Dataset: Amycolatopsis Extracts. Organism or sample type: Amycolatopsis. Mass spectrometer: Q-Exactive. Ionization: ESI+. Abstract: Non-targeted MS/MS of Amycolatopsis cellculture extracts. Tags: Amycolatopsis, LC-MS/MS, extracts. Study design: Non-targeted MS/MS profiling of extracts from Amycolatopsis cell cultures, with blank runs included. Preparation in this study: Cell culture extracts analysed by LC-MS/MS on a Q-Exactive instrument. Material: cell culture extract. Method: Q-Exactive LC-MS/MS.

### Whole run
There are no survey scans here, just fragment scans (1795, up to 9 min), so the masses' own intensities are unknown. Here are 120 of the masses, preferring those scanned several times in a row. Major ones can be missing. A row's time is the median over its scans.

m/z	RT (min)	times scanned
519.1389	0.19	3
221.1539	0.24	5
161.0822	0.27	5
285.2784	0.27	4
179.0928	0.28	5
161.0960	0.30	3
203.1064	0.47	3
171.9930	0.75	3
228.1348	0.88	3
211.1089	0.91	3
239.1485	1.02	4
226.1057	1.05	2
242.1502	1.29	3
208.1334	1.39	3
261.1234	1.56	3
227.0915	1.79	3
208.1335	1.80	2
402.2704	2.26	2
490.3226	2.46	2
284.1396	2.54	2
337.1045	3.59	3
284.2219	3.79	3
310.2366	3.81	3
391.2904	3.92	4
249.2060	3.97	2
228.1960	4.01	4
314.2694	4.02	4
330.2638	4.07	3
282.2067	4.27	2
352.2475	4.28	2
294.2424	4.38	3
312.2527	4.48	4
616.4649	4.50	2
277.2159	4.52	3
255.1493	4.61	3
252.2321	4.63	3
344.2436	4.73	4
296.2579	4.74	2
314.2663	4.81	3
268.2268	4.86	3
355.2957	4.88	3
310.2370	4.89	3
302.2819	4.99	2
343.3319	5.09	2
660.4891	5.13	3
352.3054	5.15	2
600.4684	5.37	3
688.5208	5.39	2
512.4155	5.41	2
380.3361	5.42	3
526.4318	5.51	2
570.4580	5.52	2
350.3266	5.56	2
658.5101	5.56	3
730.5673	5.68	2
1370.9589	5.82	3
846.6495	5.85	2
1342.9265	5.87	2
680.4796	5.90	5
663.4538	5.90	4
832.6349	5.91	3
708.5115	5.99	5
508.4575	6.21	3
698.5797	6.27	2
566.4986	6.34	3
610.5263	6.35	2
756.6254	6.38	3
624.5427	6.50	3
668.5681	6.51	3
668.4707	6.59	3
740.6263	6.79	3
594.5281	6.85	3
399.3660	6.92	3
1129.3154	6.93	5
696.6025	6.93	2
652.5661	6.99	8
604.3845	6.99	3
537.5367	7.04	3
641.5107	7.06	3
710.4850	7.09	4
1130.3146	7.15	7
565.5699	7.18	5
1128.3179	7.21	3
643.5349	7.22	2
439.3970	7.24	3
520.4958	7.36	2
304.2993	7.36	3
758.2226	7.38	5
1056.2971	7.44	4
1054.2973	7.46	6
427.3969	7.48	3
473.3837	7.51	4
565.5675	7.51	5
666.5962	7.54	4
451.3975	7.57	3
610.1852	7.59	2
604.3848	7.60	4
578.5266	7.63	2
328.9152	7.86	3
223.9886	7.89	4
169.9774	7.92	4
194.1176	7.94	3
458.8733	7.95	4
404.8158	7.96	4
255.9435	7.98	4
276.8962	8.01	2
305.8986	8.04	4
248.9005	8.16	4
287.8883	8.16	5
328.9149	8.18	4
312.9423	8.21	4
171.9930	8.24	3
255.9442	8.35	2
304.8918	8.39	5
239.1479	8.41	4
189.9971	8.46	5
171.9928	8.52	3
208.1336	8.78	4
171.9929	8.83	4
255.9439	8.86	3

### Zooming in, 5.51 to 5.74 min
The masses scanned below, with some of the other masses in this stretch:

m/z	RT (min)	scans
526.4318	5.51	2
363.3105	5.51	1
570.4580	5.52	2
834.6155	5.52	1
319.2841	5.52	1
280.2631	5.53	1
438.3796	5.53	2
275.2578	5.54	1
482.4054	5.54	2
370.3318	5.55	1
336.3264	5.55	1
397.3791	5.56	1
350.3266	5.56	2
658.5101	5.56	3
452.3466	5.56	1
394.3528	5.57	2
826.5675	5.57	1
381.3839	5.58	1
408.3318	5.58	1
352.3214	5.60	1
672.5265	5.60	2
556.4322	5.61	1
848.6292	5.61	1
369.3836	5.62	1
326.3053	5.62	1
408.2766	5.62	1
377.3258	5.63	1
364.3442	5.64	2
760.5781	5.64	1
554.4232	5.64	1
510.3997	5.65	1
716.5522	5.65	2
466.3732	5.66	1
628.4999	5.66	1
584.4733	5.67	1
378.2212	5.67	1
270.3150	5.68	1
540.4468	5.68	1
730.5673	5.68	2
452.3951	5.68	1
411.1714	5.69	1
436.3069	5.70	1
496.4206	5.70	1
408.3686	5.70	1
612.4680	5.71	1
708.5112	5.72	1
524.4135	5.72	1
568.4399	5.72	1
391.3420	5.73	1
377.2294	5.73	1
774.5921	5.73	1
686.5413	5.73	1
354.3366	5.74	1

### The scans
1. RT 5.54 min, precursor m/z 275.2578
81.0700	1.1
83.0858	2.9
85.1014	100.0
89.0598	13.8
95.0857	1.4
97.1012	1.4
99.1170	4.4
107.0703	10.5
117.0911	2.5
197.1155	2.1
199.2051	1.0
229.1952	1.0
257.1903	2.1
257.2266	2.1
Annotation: C16H35O3+; most likely C16H34O3 as [M+H]+. No structure assigned. Confidence 0.98.
Annotated peaks: 107.0703 C4H11O3+ | 99.1170 C7H15+ | 85.1014 C6H13+

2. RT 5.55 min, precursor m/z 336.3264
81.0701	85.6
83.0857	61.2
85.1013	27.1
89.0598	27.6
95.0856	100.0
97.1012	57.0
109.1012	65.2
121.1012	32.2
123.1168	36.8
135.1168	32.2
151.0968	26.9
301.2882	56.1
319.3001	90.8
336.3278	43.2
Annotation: C22H42NO+; most likely C22H41NO as [M+H]+. No structure assigned. Confidence 0.95.
Annotated peaks: 336.3278 C22H42NO+ (precursor) | 319.3001 C22H39O+ (loss of NH3) | 301.2882 C22H37+ (loss of H2O + NH3) | 135.1168 C10H15+ | 123.1168 C9H15+ | 121.1012 C9H13+ | 109.1012 C8H13+ | 97.1012 C7H13+ | 95.0856 C7H11+ | 85.1013 C6H13+ | 83.0857 C6H11+ | 81.0701 C6H9+

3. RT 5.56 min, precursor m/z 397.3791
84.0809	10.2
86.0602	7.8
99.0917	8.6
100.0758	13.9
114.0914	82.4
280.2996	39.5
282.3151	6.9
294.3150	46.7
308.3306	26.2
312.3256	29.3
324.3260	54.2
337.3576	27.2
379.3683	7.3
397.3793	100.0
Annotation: Composition C24H49N2O2+; not identified further. Confidence 0.99.
Annotated peaks: 397.3793 C24H49N2O2+ (precursor) | 379.3683 C24H47N2O+ (loss of H2O) | 337.3576 C22H45N2+ (loss of C2H4O2) | 324.3260 C21H42NO+ (loss of C3H7NO) | 312.3256 C20H42NO+ (loss of C4H7NO) | 308.3306 C21H42N+ (loss of C3H7NO2) | 294.3150 C20H40N+ | 282.3151 C19H40N+ | 280.2996 C19H38N+ | 114.0914 C6H12NO+ | 100.0758 C5H10NO+ | 99.0917 C5H11N2+ | 86.0602 C4H8NO+ | 84.0809 C5H10N+

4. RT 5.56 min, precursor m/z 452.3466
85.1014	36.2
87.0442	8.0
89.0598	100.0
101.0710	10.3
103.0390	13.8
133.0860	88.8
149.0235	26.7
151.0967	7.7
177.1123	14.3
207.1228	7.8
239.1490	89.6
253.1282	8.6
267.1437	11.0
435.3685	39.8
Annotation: Low-mass fragments fit 151.0967 C6H15O4+, 133.0860 C6H13O3+, 103.0390 C4H7O3+, 101.0710 C4H9N2O+, 89.0598 C4H9O2+, 87.0442 C4H7O2+, 85.1014 C6H13+. Often a marker: 133.0860 (polyethylene glycol unit), 89.0598 (polyethylene glycol unit); isomers are possible. Formula: undetermined. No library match.

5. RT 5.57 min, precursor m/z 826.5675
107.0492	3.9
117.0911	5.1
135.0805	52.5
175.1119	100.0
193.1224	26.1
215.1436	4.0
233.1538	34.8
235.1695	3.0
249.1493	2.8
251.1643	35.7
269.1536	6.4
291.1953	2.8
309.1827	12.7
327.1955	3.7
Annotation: Low-mass fragments fit 135.0805 C9H11O+, 117.0911 C6H13O2+. Formula: undetermined. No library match.

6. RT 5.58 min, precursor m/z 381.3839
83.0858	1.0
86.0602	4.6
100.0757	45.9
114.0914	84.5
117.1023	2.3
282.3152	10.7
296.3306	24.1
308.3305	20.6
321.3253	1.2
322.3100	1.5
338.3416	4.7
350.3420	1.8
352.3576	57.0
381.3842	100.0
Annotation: Ion formula probably C24H49N2O+. Confidence 0.67.
Annotated peaks: 381.3842 C24H49N2O+ (precursor) | 352.3576 C23H46NO+ (loss of CH3N) | 338.3416 C22H44NO+ (loss of C2H5N) | 308.3305 C21H42N+ (loss of C3H7NO) | 296.3306 C20H42N+ (loss of C4H7NO) | 282.3152 C19H40N+ (loss of C5H9NO) | 114.0914 C6H12NO+ | 100.0757 C5H10NO+ | 86.0602 C4H8NO+

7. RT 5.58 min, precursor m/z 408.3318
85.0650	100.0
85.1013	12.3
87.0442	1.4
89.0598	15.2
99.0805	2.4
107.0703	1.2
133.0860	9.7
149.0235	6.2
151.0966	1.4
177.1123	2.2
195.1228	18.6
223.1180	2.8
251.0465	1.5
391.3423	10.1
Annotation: Ion formula probably C21H46NO6+. Confidence 0.51.
Annotated peaks: 195.1228 C8H19O5+ | 85.1013 C6H13+ | 85.0650 C5H9O+

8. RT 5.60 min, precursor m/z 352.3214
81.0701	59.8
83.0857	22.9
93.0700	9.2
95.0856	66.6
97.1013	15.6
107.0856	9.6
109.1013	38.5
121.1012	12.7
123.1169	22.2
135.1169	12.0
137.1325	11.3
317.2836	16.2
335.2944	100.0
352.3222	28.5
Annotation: C22H42NO2+; most likely C22H38O2 as [M+NH4]+. No structure assigned. Confidence 0.78.
Annotated peaks: 352.3222 C22H42NO2+ (precursor) | 335.2944 C22H39O2+ (loss of NH3) | 317.2836 C22H37O+ (loss of H2O + NH3) | 137.1325 C10H17+ | 135.1169 C10H15+ | 123.1169 C9H15+ | 121.1012 C9H13+ | 109.1013 C8H13+ | 107.0856 C8H11+ | 97.1013 C7H13+ | 95.0856 C7H11+ | 93.0700 C7H9+ | 83.0857 C6H11+ | 81.0701 C6H9+

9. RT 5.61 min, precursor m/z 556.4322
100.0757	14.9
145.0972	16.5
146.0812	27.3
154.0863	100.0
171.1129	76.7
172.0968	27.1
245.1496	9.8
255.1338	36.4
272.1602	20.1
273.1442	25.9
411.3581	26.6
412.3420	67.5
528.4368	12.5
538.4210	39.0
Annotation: C30H58N3O6+; most likely C30H57N3O6 as [M+H]+. No structure assigned. Confidence 0.79.
Annotated peaks: 538.4210 C30H56N3O5+ (loss of H2O) | 528.4368 C29H58N3O5+ (loss of CO) | 412.3420 C24H46NO4+ | 411.3581 C24H47N2O3+ | 273.1442 C12H21N2O5+ | 272.1602 C12H22N3O4+ | 255.1338 C12H19N2O4+ | 245.1496 C11H21N2O4+ | 172.0968 C8H14NO3+ | 171.1129 C8H15N2O2+ | 154.0863 C8H12NO2+ | 146.0812 C6H12NO3+ | 145.0972 C6H13N2O2+ | 100.0757 C5H10NO+

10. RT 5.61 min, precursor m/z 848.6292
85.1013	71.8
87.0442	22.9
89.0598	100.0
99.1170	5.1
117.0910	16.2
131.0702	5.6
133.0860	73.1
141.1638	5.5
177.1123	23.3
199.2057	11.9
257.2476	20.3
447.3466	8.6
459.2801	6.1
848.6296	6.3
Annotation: C42H90NO15+; most likely C42H86O15 as [M+NH4]+. No structure assigned. Confidence 0.93. Class: Organooxygen compounds.
Ranked candidates for C42H86O15 [M+NH4]+: CCCCCCCCCCOCC(C)OCC(C)OCC(C)OCC(C)OCCOCCOCCOCCOCCOCCOCCOCCOCCOCCO (in silico) 0.22 | not listed 0.78
Annotated peaks: 848.6296 C42H90NO15+ (precursor) | 459.2801 C20H43O11+ | 447.3466 C28H47O4+ | 257.2476 C16H33O2+ | 199.2057 C13H27O+ | 177.1123 C8H17O4+ | 141.1638 C10H21+ | 133.0860 C6H13O3+ | 131.0702 C6H11O3+ | 117.0910 C6H13O2+ | 99.1170 C7H15+ | 89.0598 C4H9O2+ | 87.0442 C4H7O2+ | 85.1013 C6H13+

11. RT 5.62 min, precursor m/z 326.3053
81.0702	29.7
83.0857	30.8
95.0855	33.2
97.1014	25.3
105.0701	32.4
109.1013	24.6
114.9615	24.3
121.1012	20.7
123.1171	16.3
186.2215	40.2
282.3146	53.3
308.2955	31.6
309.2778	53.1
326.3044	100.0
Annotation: C20H40NO2+; most likely C20H39NO2 as [M+H]+. No structure assigned. Confidence 0.84.
Annotated peaks: 326.3044 C20H40NO2+ (precursor) | 309.2778 C20H37O2+ (loss of NH3) | 308.2955 C20H38NO+ (loss of H2O) | 282.3146 C19H40N+ (loss of CO2) | 186.2215 C12H28N+ | 123.1171 C9H15+ | 121.1012 C9H13+ | 109.1013 C8H13+ | 105.0701 C8H9+ | 97.1014 C7H13+ | 95.0855 C7H11+ | 83.0857 C6H11+ | 81.0702 C6H9+

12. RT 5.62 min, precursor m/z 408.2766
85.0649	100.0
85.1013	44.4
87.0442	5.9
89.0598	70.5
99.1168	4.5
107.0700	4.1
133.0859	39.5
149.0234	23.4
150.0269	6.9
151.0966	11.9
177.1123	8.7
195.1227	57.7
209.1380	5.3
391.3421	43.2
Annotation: Low-mass fragments fit 133.0859 C6H13O3+, 89.0598 C4H9O2+, 87.0442 C4H7O2+, 85.1013 C6H13+, 85.0649 C5H9O+. Often a marker: 133.0859 (polyethylene glycol unit), 89.0598 (polyethylene glycol unit); isomers are possible. Ranked ion formulas (unconfirmed): C20H42NO5S+ 0.17. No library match.

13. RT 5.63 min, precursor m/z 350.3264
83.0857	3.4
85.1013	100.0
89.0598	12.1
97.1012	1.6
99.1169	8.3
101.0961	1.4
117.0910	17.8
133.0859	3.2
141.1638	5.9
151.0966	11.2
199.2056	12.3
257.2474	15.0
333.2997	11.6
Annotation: Composition C19H44NO4+; not identified further. Confidence 0.91. Class: Organooxygen compounds.
Ranked candidates for C19H40O4 [M+NH4]+: 1-[1-(1-decoxypropan-2-yloxy)propan-2-yloxy]propan-2-ol, CCCCCCCCCCOCC(C)OCC(C)OCC(C)O 0.10 | not listed 0.90
Annotated peaks: 333.2997 C19H41O4+ (loss of NH3) | 257.2474 C16H33O2+ | 151.0966 C6H15O4+ | 141.1638 C10H21+ | 117.0910 C6H13O2+ | 99.1169 C7H15+ | 85.1013 C6H13+

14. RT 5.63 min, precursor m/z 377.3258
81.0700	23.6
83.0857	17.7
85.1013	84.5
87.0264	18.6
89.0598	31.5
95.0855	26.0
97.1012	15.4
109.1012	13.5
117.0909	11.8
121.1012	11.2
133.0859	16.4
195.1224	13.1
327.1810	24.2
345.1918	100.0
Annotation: C21H45O5+; most likely C21H44O5 as [M+H]+. No structure assigned. Confidence 0.82. Class: Organooxygen compounds. This scan alone may not settle the call.
Annotated peaks: 195.1224 C8H19O5+ | 121.1012 C9H13+ | 117.0909 C6H13O2+ | 109.1012 C8H13+ | 97.1012 C7H13+ | 95.0855 C7H11+ | 85.1013 C6H13+ | 83.0857 C6H11+ | 81.0700 C6H9+

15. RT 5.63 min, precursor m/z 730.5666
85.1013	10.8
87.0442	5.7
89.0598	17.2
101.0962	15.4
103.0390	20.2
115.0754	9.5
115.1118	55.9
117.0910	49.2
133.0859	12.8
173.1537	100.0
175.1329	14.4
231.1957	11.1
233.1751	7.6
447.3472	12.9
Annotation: [M+NH4]+ of C37H76O12; a weak lead is CCCCCCCCCCCCCCCOCCOCCOCCOCCOCCOCCOCCOCCOCCOCCOCCO or something close to it. Confidence 0.51. Class: Organooxygen compounds. This scan alone may not settle the call.
Ranked candidates for C37H76O12 [M+NH4]+: CCCCCCCCCCCCCCCOCCOCCOCCOCCOCCOCCOCCOCCOCCOCCOCCO 0.33 | not listed 0.67
Annotated peaks: 233.1751 C12H25O4+ | 231.1957 C13H27O3+ | 175.1329 C9H19O3+ | 173.1537 C10H21O2+ | 133.0859 C6H13O3+ | 117.0910 C6H13O2+ | 115.1118 C7H15O+ | 115.0754 C6H11O2+ | 103.0390 C4H7O3+ | 101.0962 C6H13O+ | 89.0598 C4H9O2+ | 87.0442 C4H7O2+ | 85.1013 C6H13+

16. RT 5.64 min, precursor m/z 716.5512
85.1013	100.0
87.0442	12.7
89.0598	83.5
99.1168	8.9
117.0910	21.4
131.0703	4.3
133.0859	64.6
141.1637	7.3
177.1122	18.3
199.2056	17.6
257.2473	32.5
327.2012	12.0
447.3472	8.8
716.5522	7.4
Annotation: C36H78NO12+; most likely C36H74O12 as [M+NH4]+. No structure assigned. Confidence 0.79. Class: Organooxygen compounds.
Ranked candidates for C36H74O12 [M+NH4]+: CCCCCCCCCCOCC(C)OCC(C)OCC(C)OCC(C)OCCOCCOCCOCCOCCOCCOCCO (in silico) 0.18 | not listed 0.82
Annotated peaks: 716.5522 C36H78NO12+ (precursor) | 327.2012 C14H31O8+ | 257.2473 C16H33O2+ | 199.2056 C13H27O+ | 177.1122 C8H17O4+ | 141.1637 C10H21+ | 133.0859 C6H13O3+ | 131.0703 C6H11O3+ | 117.0910 C6H13O2+ | 99.1168 C7H15+ | 89.0598 C4H9O2+ | 87.0442 C4H7O2+ | 85.1013 C6H13+

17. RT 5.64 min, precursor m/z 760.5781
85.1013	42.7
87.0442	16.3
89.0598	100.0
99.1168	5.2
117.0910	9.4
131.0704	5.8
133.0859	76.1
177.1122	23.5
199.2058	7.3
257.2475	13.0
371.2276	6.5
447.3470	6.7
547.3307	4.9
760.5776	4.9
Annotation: [M+NH4]+ of C38H78O13; a weak lead is CCCCCCCCCCCCCCOCCOCCOCCOCCOCCOCCOCCOCCOCCOCCOCCOCCO or something close to it. Confidence 0.52. Class: Organooxygen compounds.
Annotated peaks: 760.5776 C38H82NO13+ (precursor) | 547.3307 C24H51O13+ | 371.2276 C16H35O9+ | 257.2475 C16H33O2+ | 199.2058 C13H27O+ | 177.1122 C8H17O4+ | 133.0859 C6H13O3+ | 131.0704 C6H11O3+ | 117.0910 C6H13O2+ | 99.1168 C7H15+ | 89.0598 C4H9O2+ | 87.0442 C4H7O2+ | 85.1013 C6H13+

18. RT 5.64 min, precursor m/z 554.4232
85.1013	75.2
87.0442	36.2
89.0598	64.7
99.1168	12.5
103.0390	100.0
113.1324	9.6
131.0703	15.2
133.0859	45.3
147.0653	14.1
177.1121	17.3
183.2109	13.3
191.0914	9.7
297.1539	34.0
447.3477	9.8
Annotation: C28H60NO9+; most likely C28H56O9 as [M+NH4]+. No structure assigned. Confidence 0.75.
Ranked candidates for C28H56O9 [M+NH4]+: CCCCCCCCCCCCCCOCCOCCOCCOCCOCCOCCOCC(=O)O 0.36 | CCCCCCCCCCCCC(C)OCCOCCOCCOCCOCCOCCOCC(=O)O 0.10 | not listed 0.54
Annotated peaks: 297.1539 C12H25O8+ | 191.0914 C8H15O5+ | 183.2109 C13H27+ | 177.1121 C8H17O4+ | 147.0653 C6H11O4+ | 133.0859 C6H13O3+ | 131.0703 C6H11O3+ | 113.1324 C8H17+ | 103.0390 C4H7O3+ | 99.1168 C7H15+ | 89.0598 C4H9O2+ | 87.0442 C4H7O2+ | 85.1013 C6H13+

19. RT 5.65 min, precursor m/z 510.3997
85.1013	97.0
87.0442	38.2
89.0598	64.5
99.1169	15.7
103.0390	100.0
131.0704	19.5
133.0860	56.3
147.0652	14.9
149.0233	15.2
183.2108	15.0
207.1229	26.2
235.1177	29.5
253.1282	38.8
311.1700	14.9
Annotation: C26H56NO8+; most likely C26H52O8 as [M+NH4]+. No structure assigned. Confidence 0.90.
Ranked candidates for C26H52O8 [M+NH4]+: CCCCCCCCCCCCCCOCCOCCOCCOCCOCCOCC(=O)O 0.13 | not listed 0.87
Annotated peaks: 311.1700 C13H27O8+ | 253.1282 C10H21O7+ | 235.1177 C10H19O6+ | 207.1229 C9H19O5+ | 183.2108 C13H27+ | 149.0233 C8H5O3+ | 147.0652 C6H11O4+ | 133.0860 C6H13O3+ | 131.0704 C6H11O3+ | 103.0390 C4H7O3+ | 99.1169 C7H15+ | 89.0598 C4H9O2+ | 87.0442 C4H7O2+ | 85.1013 C6H13+

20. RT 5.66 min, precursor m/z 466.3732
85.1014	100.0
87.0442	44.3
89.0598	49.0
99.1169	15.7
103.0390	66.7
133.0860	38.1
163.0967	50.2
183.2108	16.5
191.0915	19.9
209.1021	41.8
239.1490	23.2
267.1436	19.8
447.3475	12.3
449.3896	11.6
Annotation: Ion formula probably C24H52NO7+. Confidence 0.52.
Ranked candidates for C24H48O7 [M+NH4]+: CCCCCCCCCCCCCCOCCOCCOCCOCCOCC(=O)O 0.31 | not listed 0.69
Annotated peaks: 267.1436 C11H23O7+ | 239.1490 C10H23O6+ | 209.1021 C8H17O6+ | 191.0915 C8H15O5+ | 183.2108 C13H27+ | 163.0967 C7H15O4+ | 103.0390 C4H7O3+ | 99.1169 C7H15+ | 87.0442 C4H7O2+ | 85.1014 C6H13+

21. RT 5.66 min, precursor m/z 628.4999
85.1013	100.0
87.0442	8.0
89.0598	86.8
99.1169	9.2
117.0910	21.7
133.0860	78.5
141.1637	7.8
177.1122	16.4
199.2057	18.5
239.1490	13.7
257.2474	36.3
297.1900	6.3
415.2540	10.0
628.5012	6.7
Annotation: [M+NH4]+ of C32H66O10; a weak lead is CCCCCCCCCCCCCCOCCOCCOCCOCCOCCOCCOCCOCCOCCO or something close to it. Confidence 0.52. Class: Organooxygen compounds.
Annotated peaks: 628.5012 C32H70NO10+ (precursor) | 415.2540 C18H39O10+ | 297.1900 C13H29O7+ | 257.2474 C16H33O2+ | 239.1490 C10H23O6+ | 199.2057 C13H27O+ | 177.1122 C8H17O4+ | 141.1637 C10H21+ | 133.0860 C6H13O3+ | 117.0910 C6H13O2+ | 99.1169 C7H15+ | 89.0598 C4H9O2+ | 87.0442 C4H7O2+ | 85.1013 C6H13+

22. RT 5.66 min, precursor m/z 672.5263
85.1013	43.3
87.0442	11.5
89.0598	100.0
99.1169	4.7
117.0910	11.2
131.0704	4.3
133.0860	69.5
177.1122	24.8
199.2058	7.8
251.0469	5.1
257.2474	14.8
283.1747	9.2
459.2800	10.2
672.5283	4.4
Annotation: C34H74NO11+; most likely C34H70O11 as [M+NH4]+. No structure assigned. Confidence 0.89. Class: Organooxygen compounds.
Ranked candidates for C34H70O11 [M+NH4]+: CCCCCCCCCCCCCCOCCOCCOCCOCCOCCOCCOCCOCCOCCOCCO 0.28 | CCCCCCCCCCCCC(C)OCCOCCOCCOCCOCCOCCOCCOCCOCCOCCO (in silico) 0.05 | not listed 0.67
Annotated peaks: 672.5283 C34H74NO11+ (precursor) | 459.2800 C20H43O11+ | 283.1747 C12H27O7+ | 257.2474 C16H33O2+ | 199.2058 C13H27O+ | 177.1122 C8H17O4+ | 133.0860 C6H13O3+ | 131.0704 C6H11O3+ | 117.0910 C6H13O2+ | 99.1169 C7H15+ | 89.0598 C4H9O2+ | 87.0442 C4H7O2+ | 85.1013 C6H13+

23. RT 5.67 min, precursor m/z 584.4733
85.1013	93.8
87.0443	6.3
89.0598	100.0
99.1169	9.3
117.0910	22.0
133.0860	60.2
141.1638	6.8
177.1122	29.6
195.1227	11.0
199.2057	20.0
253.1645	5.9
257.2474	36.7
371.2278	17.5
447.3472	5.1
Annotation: [M+NH4]+ of C30H62O9; a weak lead is CCCCCCCCOCCOCCOCCOCCOCCOCCOCCOCCOCCCCCC or something close to it. Confidence 0.52. Class: Organooxygen compounds.
Annotated peaks: 371.2278 C16H35O9+ | 257.2474 C16H33O2+ | 253.1645 C11H25O6+ | 199.2057 C13H27O+ | 195.1227 C8H19O5+ | 177.1122 C8H17O4+ | 141.1638 C10H21+ | 133.0860 C6H13O3+ | 117.0910 C6H13O2+ | 99.1169 C7H15+ | 89.0598 C4H9O2+ | 87.0443 C4H7O2+ | 85.1013 C6H13+

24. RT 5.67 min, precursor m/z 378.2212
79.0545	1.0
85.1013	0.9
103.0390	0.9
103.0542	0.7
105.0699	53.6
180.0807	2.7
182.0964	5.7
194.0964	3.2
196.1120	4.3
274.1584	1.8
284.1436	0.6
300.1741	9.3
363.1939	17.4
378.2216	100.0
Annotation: C28H28N+; most likely C28H27N as [M+H]+. No structure assigned. Confidence 0.98. Class: Benzene and substituted derivatives.
Ranked candidates for C28H27N [M+H]+: 4-(1-phenylethyl)-N-[4-(1-phenylethyl)phenyl]aniline, CC(c1ccccc1)c1ccc(Nc2ccc(C(C)c3ccccc3)cc2)cc1 0.30 | 2-(1-phenylethyl)-N-[2-(1-phenylethyl)phenyl]aniline, CC(c1ccccc1)c1ccccc1Nc1ccccc1C(C)c1ccccc1 0.11 | 3-(1-phenylethyl)-N-[3-(1-phenylethyl)phenyl]aniline, CC(c1ccccc1)c1cccc(Nc2cccc(C(C)c3ccccc3)c2)c1 0.06 | not listed 0.53
Annotated peaks: 378.2216 C28H28N+ (precursor) | 300.1741 C22H22N+ (loss of C6H6) | 196.1120 C14H14N+ | 194.0964 C14H12N+ | 182.0964 C13H12N+ | 180.0807 C13H10N+ | 105.0699 C8H9+

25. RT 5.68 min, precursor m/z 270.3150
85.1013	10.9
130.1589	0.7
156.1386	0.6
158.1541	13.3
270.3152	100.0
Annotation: Composition C18H40N+; not identified further.

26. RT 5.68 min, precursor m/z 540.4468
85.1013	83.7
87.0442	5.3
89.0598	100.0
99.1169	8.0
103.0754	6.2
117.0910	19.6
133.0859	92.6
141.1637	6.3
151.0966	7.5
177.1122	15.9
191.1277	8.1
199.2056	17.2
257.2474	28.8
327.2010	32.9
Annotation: C28H62NO8+; most likely C28H58O8 as [M+NH4]+. No structure assigned. Confidence 0.94. Class: Organooxygen compounds.
Ranked candidates for C28H58O8 [M+NH4]+: CCCCCCCCCCCCCCOCCOCCOCCOCCOCCOCCOCCO 0.52 | not listed 0.48
Annotated peaks: 327.2010 C14H31O8+ | 257.2474 C16H33O2+ | 199.2056 C13H27O+ | 191.1277 C9H19O4+ | 151.0966 C6H15O4+ | 141.1637 C10H21+ | 117.0910 C6H13O2+ | 103.0754 C5H11O2+ | 99.1169 C7H15+ | 87.0442 C4H7O2+ | 85.1013 C6H13+

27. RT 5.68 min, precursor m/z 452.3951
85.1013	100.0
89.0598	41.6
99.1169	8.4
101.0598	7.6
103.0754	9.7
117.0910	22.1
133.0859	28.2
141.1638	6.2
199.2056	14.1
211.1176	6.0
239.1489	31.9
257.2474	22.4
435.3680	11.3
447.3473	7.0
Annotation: [M+NH4]+ of C24H50O6; a weak lead is CCCCCCCCCCCCCCOCCOCCOCCOCCOCCO or something close to it. Confidence 0.67. Class: Organooxygen compounds.
Annotated peaks: 435.3680 C24H51O6+ (loss of NH3) | 239.1489 C10H23O6+ | 211.1176 C8H19O6+ | 199.2056 C13H27O+ | 141.1638 C10H21+ | 117.0910 C6H13O2+ | 103.0754 C5H11O2+ | 101.0598 C5H9O2+ | 99.1169 C7H15+ | 85.1013 C6H13+

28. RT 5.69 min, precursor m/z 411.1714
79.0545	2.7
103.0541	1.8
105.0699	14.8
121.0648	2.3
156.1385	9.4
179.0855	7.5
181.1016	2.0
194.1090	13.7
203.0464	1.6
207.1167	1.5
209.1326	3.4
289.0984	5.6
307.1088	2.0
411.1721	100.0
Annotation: C24H28O4P+; most likely C24H27O4P as [M+H]+. No structure assigned. Confidence 0.98. Class: Organic phosphoric acids and derivatives.
Annotated peaks: 411.1721 C24H28O4P+ (precursor) | 307.1088 C16H20O4P+ | 289.0984 C16H18O3P+ | 209.1326 C16H17+ | 207.1167 C16H15+ | 203.0464 C8H12O4P+ | 194.1090 C15H14+• | 181.1016 C14H13+ | 179.0855 C14H11+ | 121.0648 C8H9O+ | 105.0699 C8H9+ | 103.0541 C8H7+ | 79.0545 C6H7+

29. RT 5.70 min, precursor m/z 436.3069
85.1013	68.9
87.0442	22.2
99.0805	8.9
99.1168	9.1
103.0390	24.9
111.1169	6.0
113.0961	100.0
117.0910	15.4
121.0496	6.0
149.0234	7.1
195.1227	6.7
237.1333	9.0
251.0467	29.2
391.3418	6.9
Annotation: Ion formula probably C25H42NO5+. This scan alone may not settle the call. Confidence 0.79.
Annotated peaks: 195.1227 C8H19O5+ | 149.0234 C8H5O3+ | 121.0496 C4H9O4+ | 117.0910 C6H13O2+ | 113.0961 C7H13O+ | 111.1169 C8H15+ | 103.0390 C4H7O3+ | 99.1168 C7H15+ | 99.0805 C6H11O+ | 87.0442 C4H7O2+ | 85.1013 C6H13+

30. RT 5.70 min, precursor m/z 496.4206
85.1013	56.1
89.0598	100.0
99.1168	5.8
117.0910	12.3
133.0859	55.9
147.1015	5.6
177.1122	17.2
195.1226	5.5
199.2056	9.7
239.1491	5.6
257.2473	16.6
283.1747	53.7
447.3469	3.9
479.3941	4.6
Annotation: [M+NH4]+ of C26H54O7; a weak lead is 3,6,9,12,15,18-Hexaoxadotriacontan-1-ol, CCCCCCCCCCCCCCOCCOCCOCCOCCOCCOCCO or something close to it. Confidence 0.57. Class: Organooxygen compounds.
Annotated peaks: 479.3941 C26H55O7+ (loss of NH3) | 283.1747 C12H27O7+ | 257.2473 C16H33O2+ | 239.1491 C10H23O6+ | 199.2056 C13H27O+ | 195.1226 C8H19O5+ | 147.1015 C7H15O3+ | 117.0910 C6H13O2+ | 99.1168 C7H15+ | 85.1013 C6H13+

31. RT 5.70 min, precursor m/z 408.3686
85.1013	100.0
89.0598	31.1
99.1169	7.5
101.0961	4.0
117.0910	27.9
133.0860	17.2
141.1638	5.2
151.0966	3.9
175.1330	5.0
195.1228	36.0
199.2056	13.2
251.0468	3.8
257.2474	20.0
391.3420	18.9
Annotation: C22H50NO5+; most likely C22H46O5 as [M+NH4]+. No structure assigned. Confidence 0.98. Class: Organooxygen compounds.
Ranked candidates for C22H46O5 [M+NH4]+: CCCCCCCCCCOCC(C)OCC(C)OCC(C)OCC(C)O 0.25 | 2-[2-[2-(2-tetradecoxyethoxy)ethoxy]ethoxy]ethanol, CCCCCCCCCCCCCCOCCOCCOCCOCCO 0.14 | 1-[2-[2-[2-(2-butoxyethoxy)ethoxy]ethoxy]ethoxy]decane, CCCCCCCCCCOCCOCCOCCOCCOCCCC 0.10 | not listed 0.51
Annotated peaks: 391.3420 C22H47O5+ (loss of NH3) | 199.2056 C13H27O+ | 195.1228 C8H19O5+ | 175.1330 C9H19O3+ | 141.1638 C10H21+ | 117.0910 C6H13O2+ | 99.1169 C7H15+ | 85.1013 C6H13+

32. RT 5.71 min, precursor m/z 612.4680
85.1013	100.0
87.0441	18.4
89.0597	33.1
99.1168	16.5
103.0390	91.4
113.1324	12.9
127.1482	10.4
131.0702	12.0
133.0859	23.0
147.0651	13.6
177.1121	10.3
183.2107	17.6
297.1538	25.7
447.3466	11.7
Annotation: C31H66NO10+; most likely C31H62O10 as [M+NH4]+. No structure assigned. Confidence 0.96. Class: Carboxylic acids and derivatives.
Annotated peaks: 297.1538 C12H25O8+ | 183.2107 C13H27+ | 177.1121 C8H17O4+ | 147.0651 C6H11O4+ | 133.0859 C6H13O3+ | 131.0702 C6H11O3+ | 127.1482 C9H19+ | 113.1324 C8H17+ | 103.0390 C4H7O3+ | 99.1168 C7H15+ | 89.0597 C4H9O2+ | 87.0441 C4H7O2+ | 85.1013 C6H13+

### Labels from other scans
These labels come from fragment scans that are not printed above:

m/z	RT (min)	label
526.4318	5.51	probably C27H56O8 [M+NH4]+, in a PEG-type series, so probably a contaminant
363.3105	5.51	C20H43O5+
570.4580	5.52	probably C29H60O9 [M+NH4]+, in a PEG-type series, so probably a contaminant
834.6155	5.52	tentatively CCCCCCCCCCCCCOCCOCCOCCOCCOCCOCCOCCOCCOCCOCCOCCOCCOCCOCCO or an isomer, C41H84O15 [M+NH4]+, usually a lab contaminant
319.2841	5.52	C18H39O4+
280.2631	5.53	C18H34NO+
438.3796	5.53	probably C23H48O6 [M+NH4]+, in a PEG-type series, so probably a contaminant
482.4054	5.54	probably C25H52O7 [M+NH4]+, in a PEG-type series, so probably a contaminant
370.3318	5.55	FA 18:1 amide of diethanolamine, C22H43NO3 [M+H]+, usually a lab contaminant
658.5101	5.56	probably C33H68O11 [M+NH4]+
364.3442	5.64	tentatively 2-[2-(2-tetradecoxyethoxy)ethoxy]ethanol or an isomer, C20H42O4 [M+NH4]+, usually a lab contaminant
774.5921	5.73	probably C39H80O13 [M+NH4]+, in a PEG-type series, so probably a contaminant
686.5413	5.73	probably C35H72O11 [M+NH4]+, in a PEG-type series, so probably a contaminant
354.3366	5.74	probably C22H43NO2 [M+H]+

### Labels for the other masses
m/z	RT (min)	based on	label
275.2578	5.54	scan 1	probably C16H34O3 [M+H]+
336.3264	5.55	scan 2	probably C22H41NO [M+H]+
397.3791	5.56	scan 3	C24H49N2O2+
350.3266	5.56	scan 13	C19H44NO4+, in a PEG-type series, so probably a contaminant
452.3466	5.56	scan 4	no label
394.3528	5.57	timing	probably [M+NH4]+ of the molecule that gives 377.3258 (C21H44O5)
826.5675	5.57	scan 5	no label
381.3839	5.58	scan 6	tentatively C24H49N2O+
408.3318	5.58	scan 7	tentatively C21H46NO6+
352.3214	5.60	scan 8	probably C22H38O2 [M+NH4]+
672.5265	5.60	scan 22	probably C34H70O11 [M+NH4]+, in a PEG-type series, so probably a contaminant
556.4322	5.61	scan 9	probably C30H57N3O6 [M+H]+
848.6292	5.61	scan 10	probably C42H86O15 [M+NH4]+
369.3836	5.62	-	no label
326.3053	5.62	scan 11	probably C20H39NO2 [M+H]+
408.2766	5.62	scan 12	no label
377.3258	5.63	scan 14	probably C21H44O5 [M+H]+
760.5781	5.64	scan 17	tentatively CCCCCCCCCCCCCCOCCOCCOCCOCCOCCOCCOCCOCCOCCOCCOCCOCCO or an isomer, C38H78O13 [M+NH4]+, usually a lab contaminant
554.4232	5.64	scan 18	probably C28H56O9 [M+NH4]+
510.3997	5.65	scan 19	probably C26H52O8 [M+NH4]+
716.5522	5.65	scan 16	probably C36H74O12 [M+NH4]+, in a PEG-type series, so probably a contaminant
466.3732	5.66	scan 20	tentatively C24H52NO7+
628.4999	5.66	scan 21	tentatively CCCCCCCCCCCCCCOCCOCCOCCOCCOCCOCCOCCOCCOCCO or an isomer, C32H66O10 [M+NH4]+, usually a lab contaminant
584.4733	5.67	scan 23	tentatively CCCCCCCCOCCOCCOCCOCCOCCOCCOCCOCCOCCCCCC or an isomer, C30H62O9 [M+NH4]+, usually a lab contaminant
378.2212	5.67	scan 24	probably C28H27N [M+H]+
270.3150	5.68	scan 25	probably C18H40N+
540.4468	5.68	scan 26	probably C28H58O8 [M+NH4]+, in a PEG-type series, so probably a contaminant
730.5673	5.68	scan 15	tentatively CCCCCCCCCCCCCCCOCCOCCOCCOCCOCCOCCOCCOCCOCCOCCOCCO or an isomer, C37H76O12 [M+NH4]+, usually a lab contaminant
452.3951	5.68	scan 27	tentatively CCCCCCCCCCCCCCOCCOCCOCCOCCOCCO or an isomer, C24H50O6 [M+NH4]+, usually a lab contaminant
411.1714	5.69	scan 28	probably C24H27O4P [M+H]+
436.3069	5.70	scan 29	tentatively C25H42NO5+
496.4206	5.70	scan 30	tentatively 3,6,9,12,15,18-Hexaoxadotriacontan-1-ol or an isomer, C26H54O7 [M+NH4]+, usually a lab contaminant
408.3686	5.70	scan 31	probably C22H46O5 [M+NH4]+, in a PEG-type series, so probably a contaminant
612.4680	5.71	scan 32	probably C31H62O10 [M+NH4]+
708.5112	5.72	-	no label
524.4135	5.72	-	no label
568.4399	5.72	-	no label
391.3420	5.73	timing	probably [M+H]+ of the molecule that gives 408.3686 (C22H46O5), in a PEG-type series, so probably a contaminant
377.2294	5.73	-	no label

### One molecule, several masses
- At 5.63 min, 2 masses probably come from one molecule, C21H44O5: 377.3258 [M+H]+ and 394.3528 [M+NH4]+.
- At 5.70 min, 2 masses probably come from one molecule, C22H46O5, in a PEG-type series, so probably a contaminant: 408.3686 [M+NH4]+ and 391.3420 [M+H]+.